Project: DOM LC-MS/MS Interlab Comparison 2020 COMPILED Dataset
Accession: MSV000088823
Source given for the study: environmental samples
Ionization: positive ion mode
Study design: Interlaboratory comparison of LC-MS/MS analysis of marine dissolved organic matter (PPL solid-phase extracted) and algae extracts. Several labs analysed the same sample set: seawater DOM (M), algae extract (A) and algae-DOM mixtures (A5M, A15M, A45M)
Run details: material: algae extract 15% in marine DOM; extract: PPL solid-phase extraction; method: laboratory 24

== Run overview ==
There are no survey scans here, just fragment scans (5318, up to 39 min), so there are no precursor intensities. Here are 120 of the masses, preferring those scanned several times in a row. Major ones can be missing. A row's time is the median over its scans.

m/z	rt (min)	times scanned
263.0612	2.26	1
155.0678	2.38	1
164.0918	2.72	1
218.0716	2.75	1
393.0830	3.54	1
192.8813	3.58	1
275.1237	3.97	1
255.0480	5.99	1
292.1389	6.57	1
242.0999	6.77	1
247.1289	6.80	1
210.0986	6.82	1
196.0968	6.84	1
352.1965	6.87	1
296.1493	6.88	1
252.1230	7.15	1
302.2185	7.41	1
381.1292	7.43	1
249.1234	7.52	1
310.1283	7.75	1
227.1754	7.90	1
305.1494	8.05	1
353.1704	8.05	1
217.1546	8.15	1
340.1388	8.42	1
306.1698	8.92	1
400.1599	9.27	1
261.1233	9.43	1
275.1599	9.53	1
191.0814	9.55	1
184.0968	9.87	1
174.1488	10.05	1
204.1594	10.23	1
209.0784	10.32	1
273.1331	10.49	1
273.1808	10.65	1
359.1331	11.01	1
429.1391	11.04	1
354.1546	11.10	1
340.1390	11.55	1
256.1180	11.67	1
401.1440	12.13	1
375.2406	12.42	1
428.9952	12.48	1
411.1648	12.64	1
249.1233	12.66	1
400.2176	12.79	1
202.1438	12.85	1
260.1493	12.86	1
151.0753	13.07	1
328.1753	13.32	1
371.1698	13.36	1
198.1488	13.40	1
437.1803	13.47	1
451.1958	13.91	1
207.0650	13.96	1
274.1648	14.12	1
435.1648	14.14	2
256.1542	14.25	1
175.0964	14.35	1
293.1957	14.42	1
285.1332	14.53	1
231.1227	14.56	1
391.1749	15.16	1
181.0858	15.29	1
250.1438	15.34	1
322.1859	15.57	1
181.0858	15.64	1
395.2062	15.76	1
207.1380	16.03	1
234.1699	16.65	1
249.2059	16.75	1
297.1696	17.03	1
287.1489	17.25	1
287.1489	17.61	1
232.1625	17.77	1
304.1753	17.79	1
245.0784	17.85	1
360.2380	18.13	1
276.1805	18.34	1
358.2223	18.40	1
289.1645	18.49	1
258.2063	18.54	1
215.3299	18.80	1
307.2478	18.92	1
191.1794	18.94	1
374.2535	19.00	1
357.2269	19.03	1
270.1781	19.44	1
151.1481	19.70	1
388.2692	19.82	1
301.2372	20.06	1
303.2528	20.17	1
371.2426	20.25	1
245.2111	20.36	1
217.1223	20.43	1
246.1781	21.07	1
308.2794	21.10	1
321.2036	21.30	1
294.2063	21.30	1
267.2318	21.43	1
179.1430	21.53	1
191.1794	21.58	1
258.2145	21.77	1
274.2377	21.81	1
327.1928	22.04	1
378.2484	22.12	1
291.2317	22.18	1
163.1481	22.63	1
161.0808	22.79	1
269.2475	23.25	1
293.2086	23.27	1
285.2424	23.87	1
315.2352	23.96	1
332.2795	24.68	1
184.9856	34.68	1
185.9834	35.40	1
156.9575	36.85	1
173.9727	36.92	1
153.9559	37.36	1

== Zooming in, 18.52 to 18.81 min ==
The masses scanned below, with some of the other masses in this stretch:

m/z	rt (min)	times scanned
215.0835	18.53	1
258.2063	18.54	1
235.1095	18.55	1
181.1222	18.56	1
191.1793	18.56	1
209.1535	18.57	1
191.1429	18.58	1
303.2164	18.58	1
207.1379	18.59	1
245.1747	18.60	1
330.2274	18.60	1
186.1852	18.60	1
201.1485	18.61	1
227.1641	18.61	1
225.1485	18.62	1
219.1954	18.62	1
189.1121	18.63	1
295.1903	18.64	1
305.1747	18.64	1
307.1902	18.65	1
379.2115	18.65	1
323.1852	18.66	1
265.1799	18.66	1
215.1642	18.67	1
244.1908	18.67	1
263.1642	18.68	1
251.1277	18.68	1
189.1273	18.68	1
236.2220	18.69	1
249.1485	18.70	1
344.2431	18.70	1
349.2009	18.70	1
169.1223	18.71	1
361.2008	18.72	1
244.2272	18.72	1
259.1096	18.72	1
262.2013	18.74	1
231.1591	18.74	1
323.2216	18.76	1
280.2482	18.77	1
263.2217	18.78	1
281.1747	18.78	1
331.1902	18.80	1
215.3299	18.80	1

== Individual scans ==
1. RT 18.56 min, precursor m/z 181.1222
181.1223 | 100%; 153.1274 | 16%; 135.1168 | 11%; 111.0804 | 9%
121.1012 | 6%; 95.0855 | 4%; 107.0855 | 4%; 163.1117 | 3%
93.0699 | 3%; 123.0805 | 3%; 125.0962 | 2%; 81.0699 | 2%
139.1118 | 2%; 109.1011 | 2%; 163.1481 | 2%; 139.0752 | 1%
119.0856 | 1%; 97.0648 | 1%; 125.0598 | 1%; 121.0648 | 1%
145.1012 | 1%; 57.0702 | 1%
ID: Composition C11H17O2+; not identified further. Confidence 1.00.
Peaks:
  57.0702 = C4H9+ (C7H8O2 lost)
  81.0699 = C6H9+ (C5H8O2 lost)
  93.0699 = C7H9+ (C4H8O2 lost)
  95.0855 = C7H11+ (C4H6O2 lost)
  97.0648 = C6H9O+ (C5H8O lost)
  107.0855 = C8H11+ (C3H6O2 lost)
  109.1011 = C8H13+ (C3H4O2 lost)
  111.0804 = C7H11O+ (C4H6O lost)
  119.0856 = C9H11+ (C2H6O2 lost)
  121.0648 = C8H9O+ (C3H8O lost)
  121.1012 = C9H13+ (C2H4O2 lost)
  123.0805 = C8H11O+ (C3H6O lost)
  125.0598 = C7H9O2+ (C4H8 lost)
  125.0962 = C8H13O+ (C3H4O lost)
  135.1168 = C10H15+ (CH2O2 lost)
  139.0752 = C8H11O2+ (C3H6 lost)
  139.1118 = C9H15O+ (C2H2O lost)
  145.1012 = C11H13+ (2 H2O lost)
  153.1274 = C10H17O+ (CO lost)
  163.1117 = C11H15O+ (H2O lost)
  181.1223 = C11H17O2+ precursor

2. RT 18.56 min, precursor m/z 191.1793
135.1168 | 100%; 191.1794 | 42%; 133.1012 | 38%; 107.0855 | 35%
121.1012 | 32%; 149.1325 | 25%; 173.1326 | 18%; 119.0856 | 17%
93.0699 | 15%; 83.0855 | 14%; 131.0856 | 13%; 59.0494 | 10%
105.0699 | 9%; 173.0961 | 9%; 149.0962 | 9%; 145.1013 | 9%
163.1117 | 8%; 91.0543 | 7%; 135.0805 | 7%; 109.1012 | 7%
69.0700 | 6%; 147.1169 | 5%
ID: Composition C14H23+; not identified further. Confidence 1.00.
Peaks:
  69.0700 = C5H9+ (C9H14 lost)
  83.0855 = C6H11+ (C8H12 lost)
  91.0543 = C7H7+ (C7H16 lost)
  93.0699 = C7H9+ (C7H14 lost)
  105.0699 = C8H9+ (C6H14 lost)
  107.0855 = C8H11+ (C6H12 lost)
  109.1012 = C8H13+ (C6H10 lost)
  119.0856 = C9H11+ (C5H12 lost)
  121.1012 = C9H13+ (C5H10 lost)
  133.1012 = C10H13+ (C4H10 lost)
  135.1168 = C10H15+ (C4H8 lost)
  147.1169 = C11H15+ (C3H8 lost)
  149.1325 = C11H17+ (C3H6 lost)
  191.1794 = C14H23+ precursor

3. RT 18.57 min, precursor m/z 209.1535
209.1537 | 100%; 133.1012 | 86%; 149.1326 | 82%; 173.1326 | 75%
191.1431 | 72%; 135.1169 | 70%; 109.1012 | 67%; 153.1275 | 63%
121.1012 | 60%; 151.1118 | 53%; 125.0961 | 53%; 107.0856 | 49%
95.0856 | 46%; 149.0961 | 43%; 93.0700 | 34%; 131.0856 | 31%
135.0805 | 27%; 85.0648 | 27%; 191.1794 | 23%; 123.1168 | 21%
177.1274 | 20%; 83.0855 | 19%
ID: Composition C13H21O2+; not identified further. Confidence 1.00.
Peaks:
  83.0855 = C6H11+ (C7H10O2 lost)
  85.0648 = C5H9O+ (C8H12O lost)
  93.0700 = C7H9+ (C6H12O2 lost)
  95.0856 = C7H11+ (C6H10O2 lost)
  107.0856 = C8H11+ (C5H10O2 lost)
  109.1012 = C8H13+ (C5H8O2 lost)
  121.1012 = C9H13+ (C4H8O2 lost)
  123.1168 = C9H15+ (C4H6O2 lost)
  125.0961 = C8H13O+ (C5H8O lost)
  131.0856 = C10H11+
  133.1012 = C10H13+ (C3H8O2 lost)
  135.0805 = C9H11O+ (C4H10O lost)
  135.1169 = C10H15+ (C3H6O2 lost)
  149.0961 = C10H13O+ (C3H8O lost)
  149.1326 = C11H17+ (C2H4O2 lost)
  151.1118 = C10H15O+ (C3H6O lost)
  153.1275 = C10H17O+ (C3H4O lost)
  173.1326 = C13H17+ (2 H2O lost)
  177.1274 = C12H17O+ (CH4O lost)
  191.1431 = C13H19O+ (H2O lost)
  209.1537 = C13H21O2+ precursor

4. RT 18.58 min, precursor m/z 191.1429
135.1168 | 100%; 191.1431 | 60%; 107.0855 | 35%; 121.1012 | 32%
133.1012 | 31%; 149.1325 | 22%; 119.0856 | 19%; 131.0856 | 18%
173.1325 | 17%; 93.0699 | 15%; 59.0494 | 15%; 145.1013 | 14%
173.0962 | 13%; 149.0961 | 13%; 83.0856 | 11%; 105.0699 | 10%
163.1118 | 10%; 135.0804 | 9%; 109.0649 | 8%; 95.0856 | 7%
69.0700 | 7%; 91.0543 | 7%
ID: Composition C13H19O+; not identified further. Confidence 1.00.
Peaks:
  59.0494 = C3H7O+ (C10H12 lost)
  69.0700 = C5H9+ (C8H10O lost)
  83.0856 = C6H11+ (C7H8O lost)
  91.0543 = C7H7+ (C6H12O lost)
  93.0699 = C7H9+ (C6H10O lost)
  95.0856 = C7H11+ (C6H8O lost)
  105.0699 = C8H9+ (C5H10O lost)
  107.0855 = C8H11+ (C5H8O lost)
  109.0649 = C7H9O+ (C6H10 lost)
  119.0856 = C9H11+ (C4H8O lost)
  121.1012 = C9H13+ (C4H6O lost)
  131.0856 = C10H11+ (C3H8O lost)
  133.1012 = C10H13+ (C3H6O lost)
  135.0804 = C9H11O+ (C4H8 lost)
  135.1168 = C10H15+ (C3H4O lost)
  145.1013 = C11H13+ (C2H6O lost)
  149.0961 = C10H13O+ (C3H6 lost)
  149.1325 = C11H17+ (C2H2O lost)
  163.1118 = C11H15O+ (C2H4 lost)
  173.1325 = C13H17+ (H2O lost)
  191.1431 = C13H19O+ precursor

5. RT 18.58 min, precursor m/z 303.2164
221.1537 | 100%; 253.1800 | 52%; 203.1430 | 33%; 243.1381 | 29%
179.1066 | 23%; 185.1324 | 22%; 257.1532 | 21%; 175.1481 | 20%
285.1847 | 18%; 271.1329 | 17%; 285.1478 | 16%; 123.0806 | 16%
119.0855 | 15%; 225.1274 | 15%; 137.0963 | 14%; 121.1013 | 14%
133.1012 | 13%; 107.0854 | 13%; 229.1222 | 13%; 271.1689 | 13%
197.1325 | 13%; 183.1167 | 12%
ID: C16H31O5+; most likely C16H30O5 as [M+H]+. No structure assigned. Confidence 0.91.
Candidates for C16H30O5 [M+H]+, with the chance of each:
  Plakortether F, CCC(CC1(C)CC(CC)C(OC)O1)C(O)CC(=O)OC: 0.14
  dimethyl 3-hydroxytetradecanedioate, COC(=O)CCCCCCCCCCC(O)CC(=O)OC: 0.04
  something else: 0.82
Peaks:
  107.0854 = C8H11+
  119.0855 = C9H11+
  121.1013 = C9H13+
  123.0806 = C8H11O+
  133.1012 = C10H13+
  137.0963 = C9H13O+
  175.1481 = C13H19+
  185.1324 = C14H17+
  203.1430 = C14H19O+
  221.1537 = C14H21O2+
  253.1800 = C15H25O3+

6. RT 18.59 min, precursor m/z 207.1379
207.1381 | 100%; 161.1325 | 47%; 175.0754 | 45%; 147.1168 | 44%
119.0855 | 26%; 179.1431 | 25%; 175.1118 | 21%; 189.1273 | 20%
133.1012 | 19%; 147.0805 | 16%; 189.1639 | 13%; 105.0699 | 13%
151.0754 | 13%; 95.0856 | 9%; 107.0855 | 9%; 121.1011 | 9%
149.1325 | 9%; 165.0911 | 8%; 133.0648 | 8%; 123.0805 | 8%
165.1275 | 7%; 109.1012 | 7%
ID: Composition C13H19O2+; not identified further. Confidence 1.00.
Peaks:
  95.0856 = C7H11+ (C6H8O2 lost)
  105.0699 = C8H9+ (C5H10O2 lost)
  107.0855 = C8H11+ (C5H8O2 lost)
  109.1012 = C8H13+ (C5H6O2 lost)
  119.0855 = C9H11+ (C4H8O2 lost)
  121.1011 = C9H13+ (C4H6O2 lost)
  123.0805 = C8H11O+ (C5H8O lost)
  133.0648 = C9H9O+ (C4H10O lost)
  133.1012 = C10H13+ (C3H6O2 lost)
  147.0805 = C10H11O+ (C3H8O lost)
  147.1168 = C11H15+ (C2H4O2 lost)
  149.1325 = C11H17+ (C2H2O2 lost)
  151.0754 = C9H11O2+ (C4H8 lost)
  161.1325 = C12H17+ (CH2O2 lost)
  165.0911 = C10H13O2+ (C3H6 lost)
  165.1275 = C11H17O+ (C2H2O lost)
  175.1118 = C12H15O+ (CH4O lost)
  179.1431 = C12H19O+ (CO lost)
  189.1273 = C13H17O+ (H2O lost)
  207.1381 = C13H19O2+ precursor

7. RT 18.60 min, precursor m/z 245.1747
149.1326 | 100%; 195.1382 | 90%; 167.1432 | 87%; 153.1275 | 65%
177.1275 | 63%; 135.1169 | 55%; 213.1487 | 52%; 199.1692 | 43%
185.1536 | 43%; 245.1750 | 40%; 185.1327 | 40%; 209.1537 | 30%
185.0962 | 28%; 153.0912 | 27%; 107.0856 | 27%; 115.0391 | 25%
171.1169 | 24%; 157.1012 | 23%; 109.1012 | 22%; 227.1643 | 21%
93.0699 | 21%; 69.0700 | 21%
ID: C13H25O4+; most likely C13H24O4 as [M+H]+. No structure assigned. Confidence 0.96.
Peaks:
  69.0700 = C5H9+ (C8H16O4 lost)
  93.0699 = C7H9+
  107.0856 = C8H11+
  109.1012 = C8H13+ (C5H12O4 lost)
  115.0391 = C5H7O3+ (C8H18O lost)
  135.1169 = C10H15+
  149.1326 = C11H17+
  153.1275 = C10H17O+ (C3H8O3 lost)
  157.1012 = C12H13+
  167.1432 = C11H19O+ (C2H6O3 lost)
  177.1275 = C12H17O+
  185.1536 = C11H21O2+ (C2H4O2 lost)
  195.1382 = C12H19O2+
  199.1692 = C12H23O2+ (CH2O2 lost)
  209.1537 = C13H21O2+ (2 H2O lost)
  213.1487 = C12H21O3+ (CH4O lost)
  227.1643 = C13H23O3+ (H2O lost)
  245.1750 = C13H25O4+ precursor

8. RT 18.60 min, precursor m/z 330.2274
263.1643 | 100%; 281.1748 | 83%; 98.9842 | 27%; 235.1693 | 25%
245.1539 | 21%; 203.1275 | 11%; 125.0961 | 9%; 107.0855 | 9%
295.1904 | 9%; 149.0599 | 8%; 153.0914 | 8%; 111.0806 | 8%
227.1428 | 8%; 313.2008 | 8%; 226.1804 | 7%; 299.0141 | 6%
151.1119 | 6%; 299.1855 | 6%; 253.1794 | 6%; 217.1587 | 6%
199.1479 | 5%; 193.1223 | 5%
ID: C17H32NO5+; most likely C17H28O5 as [M+NH4]+. No structure assigned. Confidence 0.98.
Peaks:
  107.0855 = C8H11+
  111.0806 = C7H11O+
  125.0961 = C8H13O+
  149.0599 = C9H9O2+
  151.1119 = C10H15O+ (C7H17NO4 lost)
  153.0914 = C9H13O2+ (C8H19NO3 lost)
  199.1479 = C15H19+
  203.1275 = C10H19O4+ (C7H13NO lost)
  217.1587 = C15H21O+
  226.1804 = C13H24NO2+ (C4H8O3 lost)
  227.1428 = C16H19O+
  235.1693 = C15H23O2+
  245.1539 = C16H21O2+
  253.1794 = C15H25O3+ (C2H7NO2 lost)
  263.1643 = C16H23O3+
  281.1748 = C16H25O4+
  295.1904 = C17H27O4+ (H2O + NH3 lost)
  299.1855 = C16H27O5+ (CH5N lost)
  313.2008 = C17H29O5+ (NH3 lost)

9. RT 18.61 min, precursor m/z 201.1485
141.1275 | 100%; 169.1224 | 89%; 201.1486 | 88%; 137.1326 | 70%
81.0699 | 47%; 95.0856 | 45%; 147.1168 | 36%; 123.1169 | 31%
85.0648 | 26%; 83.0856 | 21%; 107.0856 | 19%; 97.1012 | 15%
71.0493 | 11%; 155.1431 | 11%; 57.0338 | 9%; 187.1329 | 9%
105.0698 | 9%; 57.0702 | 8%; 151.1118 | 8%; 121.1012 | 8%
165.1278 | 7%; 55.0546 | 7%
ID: Composition C11H21O3+; not identified further. May be an in-source fragment. Confidence 1.00.
Peaks:
  55.0546 = C4H7+ (C7H14O3 lost)
  57.0338 = C3H5O+ (C8H16O2 lost)
  57.0702 = C4H9+ (C7H12O3 lost)
  71.0493 = C4H7O+ (C7H14O2 lost)
  81.0699 = C6H9+ (C5H12O3 lost)
  83.0856 = C6H11+ (C5H10O3 lost)
  85.0648 = C5H9O+ (C6H12O2 lost)
  95.0856 = C7H11+ (C4H10O3 lost)
  97.1012 = C7H13+ (C4H8O3 lost)
  105.0698 = C8H9+
  107.0856 = C8H11+
  121.1012 = C9H13+
  123.1169 = C9H15+ (C2H6O3 lost)
  137.1326 = C10H17+ (CH2O2 + H2O lost)
  141.1275 = C9H17O+ (C2H4O2 lost)
  147.1168 = C11H15+ (3 H2O lost)
  151.1118 = C10H15O+
  155.1431 = C10H19O+ (CH2O2 lost)
  165.1278 = C11H17O+ (2 H2O lost)
  169.1224 = C10H17O2+ (CH4O lost)
  187.1329 = C10H19O3+ (CH2 lost)
  201.1486 = C11H21O3+ precursor

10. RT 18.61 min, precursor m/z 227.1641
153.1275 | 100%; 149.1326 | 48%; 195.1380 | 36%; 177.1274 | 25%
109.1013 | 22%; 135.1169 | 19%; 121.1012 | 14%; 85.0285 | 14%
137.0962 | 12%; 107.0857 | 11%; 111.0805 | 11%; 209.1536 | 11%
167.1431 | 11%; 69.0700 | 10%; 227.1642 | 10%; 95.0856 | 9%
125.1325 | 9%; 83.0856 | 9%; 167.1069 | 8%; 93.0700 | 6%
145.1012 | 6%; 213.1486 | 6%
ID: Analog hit: Methyl jasmonate | CCC=CCC1C(=O)CCC1CC(=O)OC | [M+H]+ | delta +2.0157 | +H2. Ion C13H23O3+, neutral C13H22O3. Probably two more hydrogens (a reduced form); the site is not known. Treat the relationship as a lead only.
Peaks:
  69.0700 = C5H9+ (C8H14O3 lost)
  83.0856 = C6H11+ (C7H12O3 lost)
  93.0700 = C7H9+ (C6H14O3 lost)
  95.0856 = C7H11+ (C6H12O3 lost)
  107.0857 = C8H11+ (C5H12O3 lost)
  109.1013 = C8H13+ (C5H10O3 lost)
  111.0805 = C7H11O+ (C6H12O2 lost)
  121.1012 = C9H13+ (C4H10O3 lost)
  125.1325 = C9H17+ (C4H6O3 lost)
  135.1169 = C10H15+ (C3H8O3 lost)
  149.1326 = C11H17+ (C2H6O3 lost)
  153.1275 = C10H17O+ (C3H6O2 lost)
  167.1069 = C10H15O2+ (C3H8O lost)
  167.1431 = C11H19O+ (C2H4O2 lost)
  177.1274 = C12H17O+
  195.1380 = C12H19O2+ (CH4O lost)
  209.1536 = C13H21O2+ (H2O lost)
  227.1642 = C13H23O3+ precursor

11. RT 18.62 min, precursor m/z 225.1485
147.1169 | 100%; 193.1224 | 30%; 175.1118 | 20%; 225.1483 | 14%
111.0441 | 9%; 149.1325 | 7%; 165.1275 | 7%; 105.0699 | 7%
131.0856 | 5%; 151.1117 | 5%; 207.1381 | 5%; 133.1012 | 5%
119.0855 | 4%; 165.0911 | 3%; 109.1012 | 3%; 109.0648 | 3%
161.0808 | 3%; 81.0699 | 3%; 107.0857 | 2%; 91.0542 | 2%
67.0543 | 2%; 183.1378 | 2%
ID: Composition C13H21O3+; not identified further. Confidence 1.00.
Peaks:
  105.0699 = C8H9+ (C5H12O3 lost)
  111.0441 = C6H7O2+ (C7H14O lost)
  131.0856 = C10H11+
  133.1012 = C10H13+ (C3H8O3 lost)
  147.1169 = C11H15+ (C2H6O3 lost)
  149.1325 = C11H17+ (C2H4O3 lost)
  151.1117 = C10H15O+ (C3H6O2 lost)
  165.1275 = C11H17O+ (C2H4O2 lost)
  175.1118 = C12H15O+
  193.1224 = C12H17O2+ (CH4O lost)
  207.1381 = C13H19O2+ (H2O lost)
  225.1483 = C13H21O3+ precursor

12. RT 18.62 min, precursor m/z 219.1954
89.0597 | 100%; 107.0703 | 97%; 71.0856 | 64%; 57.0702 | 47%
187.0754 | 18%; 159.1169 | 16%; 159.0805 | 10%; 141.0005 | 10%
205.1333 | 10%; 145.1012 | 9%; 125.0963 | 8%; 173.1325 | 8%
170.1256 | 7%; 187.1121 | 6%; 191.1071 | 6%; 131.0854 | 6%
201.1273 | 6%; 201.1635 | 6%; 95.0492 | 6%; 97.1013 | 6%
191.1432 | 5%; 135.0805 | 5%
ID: C12H27O3+; most likely C12H26O3 as [M+H]+. No structure assigned. Confidence 0.98.
Peaks:
  57.0702 = C4H9+ (C8H18O3 lost)
  71.0856 = C5H11+ (C7H16O3 lost)
  97.1013 = C7H13+
  107.0703 = C4H11O3+ (C8H16 lost)

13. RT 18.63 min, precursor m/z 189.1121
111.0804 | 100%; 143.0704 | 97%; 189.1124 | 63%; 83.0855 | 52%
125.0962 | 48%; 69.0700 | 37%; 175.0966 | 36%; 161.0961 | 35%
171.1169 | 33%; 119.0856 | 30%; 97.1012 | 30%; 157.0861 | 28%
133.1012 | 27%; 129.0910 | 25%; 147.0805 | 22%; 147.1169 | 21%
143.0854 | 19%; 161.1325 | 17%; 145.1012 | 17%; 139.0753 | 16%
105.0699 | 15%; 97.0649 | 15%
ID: C9H17O4+; most likely C9H16O4 as [M+H]+. No structure assigned. Confidence 0.94.
Peaks:
  69.0700 = C5H9+ (C4H8O4 lost)
  83.0855 = C6H11+ (C3H6O4 lost)
  97.0649 = C6H9O+ (C3H8O3 lost)
  97.1012 = C7H13+ (C2H4O4 lost)
  105.0699 = C8H9+
  111.0804 = C7H11O+ (C2H6O3 lost)
  125.0962 = C8H13O+ (CH2O2 + H2O lost)
  129.0910 = C7H13O2+ (C2H4O2 lost)
  139.0753 = C8H11O2+
  143.0704 = C7H11O3+ (C2H6O lost)
  157.0861 = C8H13O3+ (CH4O lost)
  175.0966 = C8H15O4+ (CH2 lost)
  189.1124 = C9H17O4+ precursor

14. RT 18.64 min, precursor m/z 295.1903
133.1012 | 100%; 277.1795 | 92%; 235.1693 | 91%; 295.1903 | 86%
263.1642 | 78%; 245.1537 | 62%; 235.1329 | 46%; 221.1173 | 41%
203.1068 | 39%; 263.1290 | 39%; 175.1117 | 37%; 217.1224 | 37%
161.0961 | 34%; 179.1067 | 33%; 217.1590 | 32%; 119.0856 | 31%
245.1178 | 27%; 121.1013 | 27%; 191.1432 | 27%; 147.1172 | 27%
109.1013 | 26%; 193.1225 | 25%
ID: Composition C17H27O4+; not identified further. Confidence 1.00.
Peaks:
  109.1013 = C8H13+ (C9H14O4 lost)
  119.0856 = C9H11+ (C8H16O4 lost)
  121.1013 = C9H13+ (C8H14O4 lost)
  133.1012 = C10H13+ (C7H14O4 lost)
  147.1172 = C11H15+ (C6H12O4 lost)
  161.0961 = C11H13O+ (C6H14O3 lost)
  175.1117 = C12H15O+ (C5H12O3 lost)
  179.1067 = C11H15O2+ (C6H12O2 lost)
  191.1432 = C13H19O+ (C4H8O3 lost)
  193.1225 = C12H17O2+ (C5H10O2 lost)
  217.1224 = C14H17O2+
  217.1590 = C15H21O+ (C2H6O3 lost)
  221.1173 = C13H17O3+ (C4H10O lost)
  235.1329 = C14H19O3+ (C3H8O lost)
  235.1693 = C15H23O2+ (C2H4O2 lost)
  245.1537 = C16H21O2+
  263.1642 = C16H23O3+ (CH4O lost)
  277.1795 = C17H25O3+ (H2O lost)
  295.1903 = C17H27O4+ precursor

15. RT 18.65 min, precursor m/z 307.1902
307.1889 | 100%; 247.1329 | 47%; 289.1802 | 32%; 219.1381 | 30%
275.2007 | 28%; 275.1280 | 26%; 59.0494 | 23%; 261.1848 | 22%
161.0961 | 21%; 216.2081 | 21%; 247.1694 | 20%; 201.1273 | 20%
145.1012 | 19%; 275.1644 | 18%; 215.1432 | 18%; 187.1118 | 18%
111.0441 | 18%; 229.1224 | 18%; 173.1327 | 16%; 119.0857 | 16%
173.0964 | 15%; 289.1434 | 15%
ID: Ion formula probably C18H27O4+. Confidence 0.82.
Peaks:
  59.0494 = C3H7O+
  111.0441 = C6H7O2+ (C12H20O2 lost)
  119.0857 = C9H11+ (C9H16O4 lost)
  145.1012 = C11H13+ (C7H14O4 lost)
  161.0961 = C11H13O+ (C7H14O3 lost)
  173.0964 = C12H13O+ (C6H14O3 lost)
  173.1327 = C13H17+ (C5H10O4 lost)
  187.1118 = C13H15O+ (C5H12O3 lost)
  201.1273 = C14H17O+ (C4H10O3 lost)
  215.1432 = C15H19O+ (C3H8O3 lost)
  219.1381 = C14H19O2+ (C4H8O2 lost)
  229.1224 = C15H17O2+
  247.1329 = C15H19O3+ (C3H8O lost)
  247.1694 = C16H23O2+ (C2H4O2 lost)
  261.1848 = C17H25O2+ (CH2O2 lost)
  275.1644 = C17H23O3+ (CH4O lost)
  289.1802 = C18H25O3+ (H2O lost)
  307.1889 = C18H27O4+ precursor

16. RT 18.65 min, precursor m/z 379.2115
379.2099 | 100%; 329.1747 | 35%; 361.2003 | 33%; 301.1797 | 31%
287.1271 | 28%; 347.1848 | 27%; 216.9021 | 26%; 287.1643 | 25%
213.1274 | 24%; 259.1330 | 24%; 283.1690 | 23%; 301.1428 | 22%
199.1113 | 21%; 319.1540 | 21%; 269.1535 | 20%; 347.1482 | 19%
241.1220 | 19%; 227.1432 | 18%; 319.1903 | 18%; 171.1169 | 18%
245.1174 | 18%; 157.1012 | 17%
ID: C21H31O6+; most likely C21H30O6 as [M+H]+. No structure assigned. Confidence 0.71.
Peaks:
  157.1012 = C12H13+
  171.1169 = C13H15+
  199.1113 = C14H15O+ (C7H16O5 lost)
  213.1274 = C15H17O+ (C6H14O5 lost)
  227.1432 = C16H19O+ (C5H12O5 lost)
  245.1174 = C15H17O3+ (C6H14O3 lost)
  259.1330 = C16H19O3+ (C5H12O3 lost)
  269.1535 = C18H21O2+
  283.1690 = C19H23O2+
  287.1643 = C18H23O3+ (C3H8O3 lost)
  301.1428 = C18H21O4+
  301.1797 = C19H25O3+ (C2H6O3 lost)
  319.1540 = C18H23O5+ (C3H8O lost)
  319.1903 = C19H27O4+ (C2H4O2 lost)
  329.1747 = C20H25O4+
  347.1848 = C20H27O5+ (CH4O lost)
  361.2003 = C21H29O5+ (H2O lost)
  379.2099 = C21H31O6+ precursor

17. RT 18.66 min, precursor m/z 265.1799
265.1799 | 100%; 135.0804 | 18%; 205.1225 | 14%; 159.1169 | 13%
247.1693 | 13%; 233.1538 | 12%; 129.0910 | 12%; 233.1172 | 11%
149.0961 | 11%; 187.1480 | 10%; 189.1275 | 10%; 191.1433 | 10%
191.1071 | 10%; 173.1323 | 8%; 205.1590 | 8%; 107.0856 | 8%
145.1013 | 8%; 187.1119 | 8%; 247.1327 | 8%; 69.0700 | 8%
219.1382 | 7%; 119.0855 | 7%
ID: Composition C16H25O3+; not identified further. Confidence 1.00.
Peaks:
  69.0700 = C5H9+ (C11H16O3 lost)
  107.0856 = C8H11+ (C8H14O3 lost)
  119.0855 = C9H11+ (C7H14O3 lost)
  129.0910 = C7H13O2+ (C9H12O lost)
  135.0804 = C9H11O+ (C7H14O2 lost)
  145.1013 = C11H13+ (C5H12O3 lost)
  149.0961 = C10H13O+ (C6H12O2 lost)
  159.1169 = C12H15+ (C4H10O3 lost)
  173.1323 = C13H17+ (C3H8O3 lost)
  187.1119 = C13H15O+
  187.1480 = C14H19+ (C2H6O3 lost)
  189.1275 = C13H17O+ (C3H8O2 lost)
  191.1071 = C12H15O2+ (C4H10O lost)
  191.1433 = C13H19O+ (C3H6O2 lost)
  205.1225 = C13H17O2+ (C3H8O lost)
  205.1590 = C14H21O+ (C2H4O2 lost)
  219.1382 = C14H19O2+ (C2H6O lost)
  233.1538 = C15H21O2+ (CH4O lost)
  247.1693 = C16H23O2+ (H2O lost)
  265.1799 = C16H25O3+ precursor

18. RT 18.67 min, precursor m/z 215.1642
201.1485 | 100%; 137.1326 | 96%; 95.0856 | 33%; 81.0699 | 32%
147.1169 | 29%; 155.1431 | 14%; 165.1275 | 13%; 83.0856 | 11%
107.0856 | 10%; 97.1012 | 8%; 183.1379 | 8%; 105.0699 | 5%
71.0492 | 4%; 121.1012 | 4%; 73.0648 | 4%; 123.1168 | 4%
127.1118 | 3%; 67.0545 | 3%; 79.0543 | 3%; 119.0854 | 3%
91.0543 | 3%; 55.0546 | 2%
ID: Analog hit: 3-hydroxy-8-undecenoic acid | CCC=CCCCCC(O)CC(=O)O | [M+H]+ | delta +14.0157 | +CH2. Likely C12H22O3, observed as [M+H]+. The link is tentative.
Peaks:
  55.0546 = C4H7+ (C8H16O3 lost)
  67.0545 = C5H7+ (C7H16O3 lost)
  71.0492 = C4H7O+ (C8H16O2 lost)
  73.0648 = C4H9O+ (C8H14O2 lost)
  79.0543 = C6H7+
  81.0699 = C6H9+ (C6H14O3 lost)
  83.0856 = C6H11+ (C6H12O3 lost)
  91.0543 = C7H7+
  95.0856 = C7H11+ (C5H12O3 lost)
  97.1012 = C7H13+ (C5H10O3 lost)
  105.0699 = C8H9+
  107.0856 = C8H11+
  119.0854 = C9H11+
  121.1012 = C9H13+
  123.1168 = C9H15+ (C3H8O3 lost)
  137.1326 = C10H17+ (C2H6O3 lost)
  147.1169 = C11H15+
  155.1431 = C10H19O+ (C2H4O2 lost)
  165.1275 = C11H17O+
  183.1379 = C11H19O2+ (CH4O lost)
  201.1485 = C11H21O3+ (CH2 lost)

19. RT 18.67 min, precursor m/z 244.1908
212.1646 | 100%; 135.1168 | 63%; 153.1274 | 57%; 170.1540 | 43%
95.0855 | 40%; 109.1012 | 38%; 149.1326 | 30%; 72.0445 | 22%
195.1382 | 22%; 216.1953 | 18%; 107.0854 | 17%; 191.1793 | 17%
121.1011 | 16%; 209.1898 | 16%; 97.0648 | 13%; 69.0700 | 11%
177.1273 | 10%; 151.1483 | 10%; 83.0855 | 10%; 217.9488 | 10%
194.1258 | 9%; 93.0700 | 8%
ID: Composition C13H26NO3+; not identified further. Confidence 0.99.
Peaks:
  69.0700 = C5H9+ (C8H17NO3 lost)
  83.0855 = C6H11+ (C7H15NO3 lost)
  93.0700 = C7H9+
  95.0855 = C7H11+ (C6H15NO3 lost)
  97.0648 = C6H9O+ (C7H17NO2 lost)
  107.0854 = C8H11+
  109.1012 = C8H13+ (C5H13NO3 lost)
  121.1011 = C9H13+
  135.1168 = C10H15+
  149.1326 = C11H17+
  151.1483 = C11H19+ (C2H7NO3 lost)
  153.1274 = C10H17O+ (C3H9NO2 lost)
  170.1540 = C10H20NO+ (C3H6O2 lost)
  177.1273 = C12H17O+
  195.1382 = C12H19O2+
  212.1646 = C12H22NO2+ (CH4O lost)
  216.1953 = C12H26NO2+ (CO lost)

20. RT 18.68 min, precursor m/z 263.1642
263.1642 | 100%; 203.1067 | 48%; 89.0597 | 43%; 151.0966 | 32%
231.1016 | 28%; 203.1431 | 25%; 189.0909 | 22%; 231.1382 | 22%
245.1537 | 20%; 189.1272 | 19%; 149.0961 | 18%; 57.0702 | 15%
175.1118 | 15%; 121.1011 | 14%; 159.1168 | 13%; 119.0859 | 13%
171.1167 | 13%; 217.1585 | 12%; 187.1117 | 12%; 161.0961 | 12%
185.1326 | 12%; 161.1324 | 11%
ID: Composition C16H23O3+; not identified further. Confidence 1.00.
Peaks:
  57.0702 = C4H9+
  119.0859 = C9H11+ (C7H12O3 lost)
  121.1011 = C9H13+ (C7H10O3 lost)
  149.0961 = C10H13O+ (C6H10O2 lost)
  159.1168 = C12H15+ (C4H8O3 lost)
  161.0961 = C11H13O+ (C5H10O2 lost)
  161.1324 = C12H17+ (C4H6O3 lost)
  171.1167 = C13H15+ (C3H8O3 lost)
  175.1118 = C12H15O+ (C4H8O2 lost)
  185.1326 = C14H17+ (C2H6O3 lost)
  187.1117 = C13H15O+ (C3H8O2 lost)
  189.0909 = C12H13O2+ (C4H10O lost)
  189.1272 = C13H17O+ (C3H6O2 lost)
  203.1067 = C13H15O2+ (C3H8O lost)
  203.1431 = C14H19O+ (C2H4O2 lost)
  217.1585 = C15H21O+ (CH2O2 lost)
  231.1382 = C15H19O2+ (CH4O lost)
  245.1537 = C16H21O2+ (H2O lost)
  263.1642 = C16H23O3+ precursor

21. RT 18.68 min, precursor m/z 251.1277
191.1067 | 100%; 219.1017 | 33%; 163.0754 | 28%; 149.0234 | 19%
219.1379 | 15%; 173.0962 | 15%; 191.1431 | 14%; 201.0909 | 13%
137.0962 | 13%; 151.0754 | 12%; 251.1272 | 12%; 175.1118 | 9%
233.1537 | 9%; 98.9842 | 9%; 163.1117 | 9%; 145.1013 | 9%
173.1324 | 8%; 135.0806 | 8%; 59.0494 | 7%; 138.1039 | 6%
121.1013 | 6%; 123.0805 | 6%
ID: C14H19O4+; most likely C14H18O4 as [M+H]+. No structure assigned. Confidence 0.87.
Peaks:
  59.0494 = C3H7O+ (C11H12O3 lost)
  121.1013 = C9H13+ (C5H6O4 lost)
  123.0805 = C8H11O+ (C6H8O3 lost)
  135.0806 = C9H11O+ (C5H8O3 lost)
  137.0962 = C9H13O+ (C5H6O3 lost)
  145.1013 = C11H13+ (C3H6O4 lost)
  149.0234 = C8H5O3+ (C6H14O lost)
  151.0754 = C9H11O2+ (C5H8O2 lost)
  163.0754 = C10H11O2+ (C4H8O2 lost)
  163.1117 = C11H15O+ (C3H4O3 lost)
  173.0962 = C12H13O+ (C2H6O3 lost)
  173.1324 = C13H17+ (CH2O4 lost)
  175.1118 = C12H15O+ (C2H4O3 lost)
  191.1067 = C12H15O2+ (C2H4O2 lost)
  201.0909 = C13H13O2+
  219.1017 = C13H15O3+ (CH4O lost)
  251.1272 = C14H19O4+ precursor

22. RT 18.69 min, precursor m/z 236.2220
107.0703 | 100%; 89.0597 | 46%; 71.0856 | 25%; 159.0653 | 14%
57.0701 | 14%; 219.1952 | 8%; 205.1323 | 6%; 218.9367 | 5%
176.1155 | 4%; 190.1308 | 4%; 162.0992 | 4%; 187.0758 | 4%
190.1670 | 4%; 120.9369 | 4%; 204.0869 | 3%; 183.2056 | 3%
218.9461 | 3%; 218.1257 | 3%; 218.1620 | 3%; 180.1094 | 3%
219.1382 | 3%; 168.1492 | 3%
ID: Elutes with scan 12, and together they fit one molecule, C12H26O3, as [M+H]+ there and [M+NH4]+ here. That would make the ion C12H30NO3+.
Candidates for C12H26O3 [M+NH4]+, with the chance of each:
  2-(2-octoxyethoxy)ethanol, CCCCCCCCOCCOCCO: 0.18
  something else: 0.82
Peaks:
  57.0701 = C4H9+
  71.0856 = C5H11+
  107.0703 = C4H11O3+ (C8H19N lost)
  219.1952 = C12H27O3+ (NH3 lost)

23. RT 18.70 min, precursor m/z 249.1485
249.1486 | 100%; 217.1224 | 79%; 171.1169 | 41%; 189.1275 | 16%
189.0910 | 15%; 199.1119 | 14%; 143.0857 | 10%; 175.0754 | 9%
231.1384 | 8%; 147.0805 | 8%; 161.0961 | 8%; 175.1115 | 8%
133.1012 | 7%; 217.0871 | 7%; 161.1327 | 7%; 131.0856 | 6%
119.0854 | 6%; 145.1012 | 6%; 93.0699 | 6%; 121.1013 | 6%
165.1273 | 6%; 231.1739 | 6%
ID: Composition C15H21O3+; not identified further. Confidence 1.00.
Peaks:
  93.0699 = C7H9+ (C8H12O3 lost)
  119.0854 = C9H11+ (C6H10O3 lost)
  121.1013 = C9H13+ (C6H8O3 lost)
  131.0856 = C10H11+ (C5H10O3 lost)
  133.1012 = C10H13+ (C5H8O3 lost)
  143.0857 = C11H11+ (C4H10O3 lost)
  145.1012 = C11H13+ (C4H8O3 lost)
  147.0805 = C10H11O+ (C5H10O2 lost)
  161.0961 = C11H13O+ (C4H8O2 lost)
  161.1327 = C12H17+ (C3H4O3 lost)
  165.1273 = C11H17O+ (C4H4O2 lost)
  171.1169 = C13H15+ (C2H6O3 lost)
  175.0754 = C11H11O2+ (C4H10O lost)
  175.1115 = C12H15O+ (C3H6O2 lost)
  189.0910 = C12H13O2+ (C3H8O lost)
  189.1275 = C13H17O+ (C2H4O2 lost)
  199.1119 = C14H15O+
  217.1224 = C14H17O2+ (CH4O lost)
  231.1384 = C15H19O2+ (H2O lost)
  249.1486 = C15H21O3+ precursor

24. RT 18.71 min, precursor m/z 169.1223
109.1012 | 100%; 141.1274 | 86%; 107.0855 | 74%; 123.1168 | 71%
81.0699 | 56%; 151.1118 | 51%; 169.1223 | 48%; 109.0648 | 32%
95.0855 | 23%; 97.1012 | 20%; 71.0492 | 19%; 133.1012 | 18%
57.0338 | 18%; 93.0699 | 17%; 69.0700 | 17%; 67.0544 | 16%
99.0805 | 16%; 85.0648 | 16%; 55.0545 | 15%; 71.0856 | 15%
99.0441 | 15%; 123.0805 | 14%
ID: Composition C10H17O2+; not identified further. Confidence 1.00.
Peaks:
  55.0545 = C4H7+ (C6H10O2 lost)
  57.0338 = C3H5O+ (C7H12O lost)
  67.0544 = C5H7+ (C5H10O2 lost)
  69.0700 = C5H9+ (C5H8O2 lost)
  71.0492 = C4H7O+ (C6H10O lost)
  71.0856 = C5H11+ (C5H6O2 lost)
  81.0699 = C6H9+ (C4H8O2 lost)
  85.0648 = C5H9O+ (C5H8O lost)
  93.0699 = C7H9+ (C3H8O2 lost)
  95.0855 = C7H11+ (C3H6O2 lost)
  97.1012 = C7H13+ (C3H4O2 lost)
  99.0441 = C5H7O2+ (C5H10 lost)
  99.0805 = C6H11O+ (C4H6O lost)
  107.0855 = C8H11+ (C2H6O2 lost)
  109.0648 = C7H9O+ (C3H8O lost)
  109.1012 = C8H13+ (C2H4O2 lost)
  123.0805 = C8H11O+ (C2H6O lost)
  123.1168 = C9H15+ (CH2O2 lost)
  133.1012 = C10H13+ (2 H2O lost)
  141.1274 = C9H17O+ (CO lost)
  151.1118 = C10H15O+ (H2O lost)
  169.1223 = C10H17O2+ precursor

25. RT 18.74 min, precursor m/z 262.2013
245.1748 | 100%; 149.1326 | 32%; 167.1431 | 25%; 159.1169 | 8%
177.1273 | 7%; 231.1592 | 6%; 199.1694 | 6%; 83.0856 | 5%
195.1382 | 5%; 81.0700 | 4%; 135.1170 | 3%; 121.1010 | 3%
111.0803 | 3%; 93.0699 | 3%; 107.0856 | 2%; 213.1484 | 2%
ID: C13H28NO4+; most likely C13H24O4 as [M+NH4]+. No structure assigned. Confidence 0.95.
Candidates for C13H24O4 [M+NH4]+, with the chance of each:
  12-methoxy-12-oxododecanoic acid, COC(=O)CCCCCCCCCCC(=O)O: 0.27
  Brassylic acid, O=C(O)CCCCCCCCCCCC(=O)O: 0.11
  something else: 0.62
Peaks:
  83.0856 = C6H11+ (C7H17NO4 lost)
  149.1326 = C11H17+
  159.1169 = C12H15+
  167.1431 = C11H19O+
  177.1273 = C12H17O+
  195.1382 = C12H19O2+
  199.1694 = C12H23O2+ (CH5NO2 lost)
  231.1592 = C12H23O4+ (CH5N lost)
  245.1748 = C13H25O4+ (NH3 lost)

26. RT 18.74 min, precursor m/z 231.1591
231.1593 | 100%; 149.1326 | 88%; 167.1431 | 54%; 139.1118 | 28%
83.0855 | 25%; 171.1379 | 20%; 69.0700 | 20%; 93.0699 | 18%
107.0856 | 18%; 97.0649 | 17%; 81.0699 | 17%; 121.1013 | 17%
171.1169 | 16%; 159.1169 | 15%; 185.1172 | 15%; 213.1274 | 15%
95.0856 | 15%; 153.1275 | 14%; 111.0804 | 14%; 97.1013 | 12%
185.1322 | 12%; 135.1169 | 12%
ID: Tentative: Dodecanedioic acid (C12H22O4, [M+H]+), O=C(O)CCCCCCCCCCC(=O)O, or a close isomer. Chain isomers are possible.
Peaks:
  69.0700 = C5H9+ (C7H14O4 lost)
  81.0699 = C6H9+ (C6H14O4 lost)
  83.0855 = C6H11+ (C6H12O4 lost)
  93.0699 = C7H9+
  95.0856 = C7H11+ (C5H12O4 lost)
  97.0649 = C6H9O+ (C6H14O3 lost)
  97.1013 = C7H13+ (C5H10O4 lost)
  107.0856 = C8H11+
  111.0804 = C7H11O+ (C5H12O3 lost)
  121.1013 = C9H13+
  135.1169 = C10H15+
  149.1326 = C11H17+
  159.1169 = C12H15+
  167.1431 = C11H19O+ (CH2O2 + H2O lost)
  231.1593 = C12H23O4+ precursor

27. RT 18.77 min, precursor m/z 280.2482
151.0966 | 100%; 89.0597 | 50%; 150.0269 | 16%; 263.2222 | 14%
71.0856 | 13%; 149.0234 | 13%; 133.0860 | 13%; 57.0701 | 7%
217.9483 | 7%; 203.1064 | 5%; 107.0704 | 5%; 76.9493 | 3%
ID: [M+NH4]+ of C14H30O4; best candidate, uncertain: 2-[2-(2-octoxyethoxy)ethoxy]ethanol, CCCCCCCCOCCOCCOCCO. Confidence 0.57.
Candidates for C14H30O4 [M+NH4]+, with the chance of each:
  2-[2-(2-octoxyethoxy)ethoxy]ethanol, CCCCCCCCOCCOCCOCCO: 0.57
  2-[2-[2-(2-ethylhexoxy)ethoxy]ethoxy]ethanol, CCCCC(CC)COCCOCCOCCO: 0.03
  something else: 0.40
Peaks:
  57.0701 = C4H9+
  71.0856 = C5H11+
  107.0704 = C4H11O3+ (C10H23NO lost)
  151.0966 = C6H15O4+ (C8H19N lost)
  263.2222 = C14H31O4+ (NH3 lost)

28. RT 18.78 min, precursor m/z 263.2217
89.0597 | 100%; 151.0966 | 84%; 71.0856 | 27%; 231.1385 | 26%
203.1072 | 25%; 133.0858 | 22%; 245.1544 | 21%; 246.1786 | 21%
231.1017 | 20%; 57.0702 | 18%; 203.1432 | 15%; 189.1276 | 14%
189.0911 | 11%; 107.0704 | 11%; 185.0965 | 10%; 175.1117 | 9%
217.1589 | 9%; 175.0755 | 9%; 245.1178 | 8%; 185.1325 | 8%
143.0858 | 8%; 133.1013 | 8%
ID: Elutes with scan 27, and the two masses fit one molecule, C14H30O4, as [M+NH4]+ there and [M+H]+ here. That would make the ion C14H31O4+.
Peaks:
  57.0702 = C4H9+
  71.0856 = C5H11+ (C9H20O4 lost)
  107.0704 = C4H11O3+ (C10H20O lost)
  133.1013 = C10H13+
  151.0966 = C6H15O4+ (C8H16 lost)

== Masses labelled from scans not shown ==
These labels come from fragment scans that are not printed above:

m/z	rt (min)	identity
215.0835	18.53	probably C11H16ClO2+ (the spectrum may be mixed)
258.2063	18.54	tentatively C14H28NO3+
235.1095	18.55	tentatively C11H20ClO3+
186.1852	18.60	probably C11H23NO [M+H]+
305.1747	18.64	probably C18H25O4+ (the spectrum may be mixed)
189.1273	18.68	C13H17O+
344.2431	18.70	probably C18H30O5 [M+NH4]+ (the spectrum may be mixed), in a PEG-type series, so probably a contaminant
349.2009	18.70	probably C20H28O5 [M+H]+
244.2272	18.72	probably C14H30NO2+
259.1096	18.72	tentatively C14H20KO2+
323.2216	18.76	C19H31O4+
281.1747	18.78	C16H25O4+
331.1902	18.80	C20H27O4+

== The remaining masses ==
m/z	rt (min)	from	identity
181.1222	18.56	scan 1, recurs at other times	C11H17O2+ (perhaps background, or a peak's tail)
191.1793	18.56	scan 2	C14H23+
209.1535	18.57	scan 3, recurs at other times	C13H21O2+ (perhaps background, or a peak's tail)
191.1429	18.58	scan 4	C13H19O+
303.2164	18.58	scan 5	probably C16H30O5 [M+H]+
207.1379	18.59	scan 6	C13H19O2+
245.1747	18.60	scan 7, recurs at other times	probably C13H24O4 [M+H]+ (perhaps background, or a peak's tail)
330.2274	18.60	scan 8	probably C17H28O5 [M+NH4]+
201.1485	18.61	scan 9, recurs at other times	C11H21O3+ (perhaps background, or a peak's tail)
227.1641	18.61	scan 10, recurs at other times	probably C13H22O3 [M+H]+ (perhaps background, or a peak's tail)
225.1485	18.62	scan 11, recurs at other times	C13H21O3+ (perhaps background, or a peak's tail)
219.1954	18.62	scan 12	probably C12H26O3 [M+H]+
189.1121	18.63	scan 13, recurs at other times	probably C9H16O4 [M+H]+ (perhaps background, or a peak's tail)
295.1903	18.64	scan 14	C17H27O4+
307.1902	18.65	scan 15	tentatively C18H27O4+
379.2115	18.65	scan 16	probably C21H30O6 [M+H]+
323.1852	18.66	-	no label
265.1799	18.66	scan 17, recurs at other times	C16H25O3+ (perhaps background, or a peak's tail)
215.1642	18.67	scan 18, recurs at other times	probably C12H22O3 [M+H]+ (perhaps background, or a peak's tail)
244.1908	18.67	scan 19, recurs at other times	C13H26NO3+ (perhaps background, or a peak's tail)
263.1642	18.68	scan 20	C16H23O3+
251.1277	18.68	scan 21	probably C14H18O4 [M+H]+
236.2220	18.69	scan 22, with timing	probably [M+NH4]+ of the molecule that gives 219.1954 (C12H26O3)
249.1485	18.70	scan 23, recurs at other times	C15H21O3+ (perhaps background, or a peak's tail)
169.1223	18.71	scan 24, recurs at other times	C10H17O2+ (perhaps background, or a peak's tail)
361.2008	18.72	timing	probably [M+H-H2O]+ of the molecule that gives 379.2115 (C21H30O6)
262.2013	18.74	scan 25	probably C13H24O4 [M+NH4]+
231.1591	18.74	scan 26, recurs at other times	tentatively Dodecanedioic acid or an isomer, C12H22O4 [M+H]+ (perhaps background, or a peak's tail)
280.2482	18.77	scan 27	tentatively 2-[2-(2-octoxyethoxy)ethoxy]ethanol, C14H30O4 [M+NH4]+, usually a lab contaminant
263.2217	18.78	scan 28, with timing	probably [M+H]+ of the molecule that gives 280.2482 (tentatively 2-[2-(2-octoxyethoxy)ethoxy]ethanol), usually a lab contaminant
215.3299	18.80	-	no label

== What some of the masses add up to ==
- At 18.62 min, 2 masses probably come from one molecule, C12H26O3: 219.1954 [M+H]+ and 236.2220 [M+NH4]+.
- At 18.65 min, 2 masses probably come from one molecule, C21H30O6: 379.2115 [M+H]+ and 361.2008 [M+H-H2O]+.
- At 18.77 min, 2 masses probably come from one molecule, tentatively 2-[2-(2-octoxyethoxy)ethoxy]ethanol (C14H30O4), usually a lab contaminant: 280.2482 [M+NH4]+ and 263.2217 [M+H]+.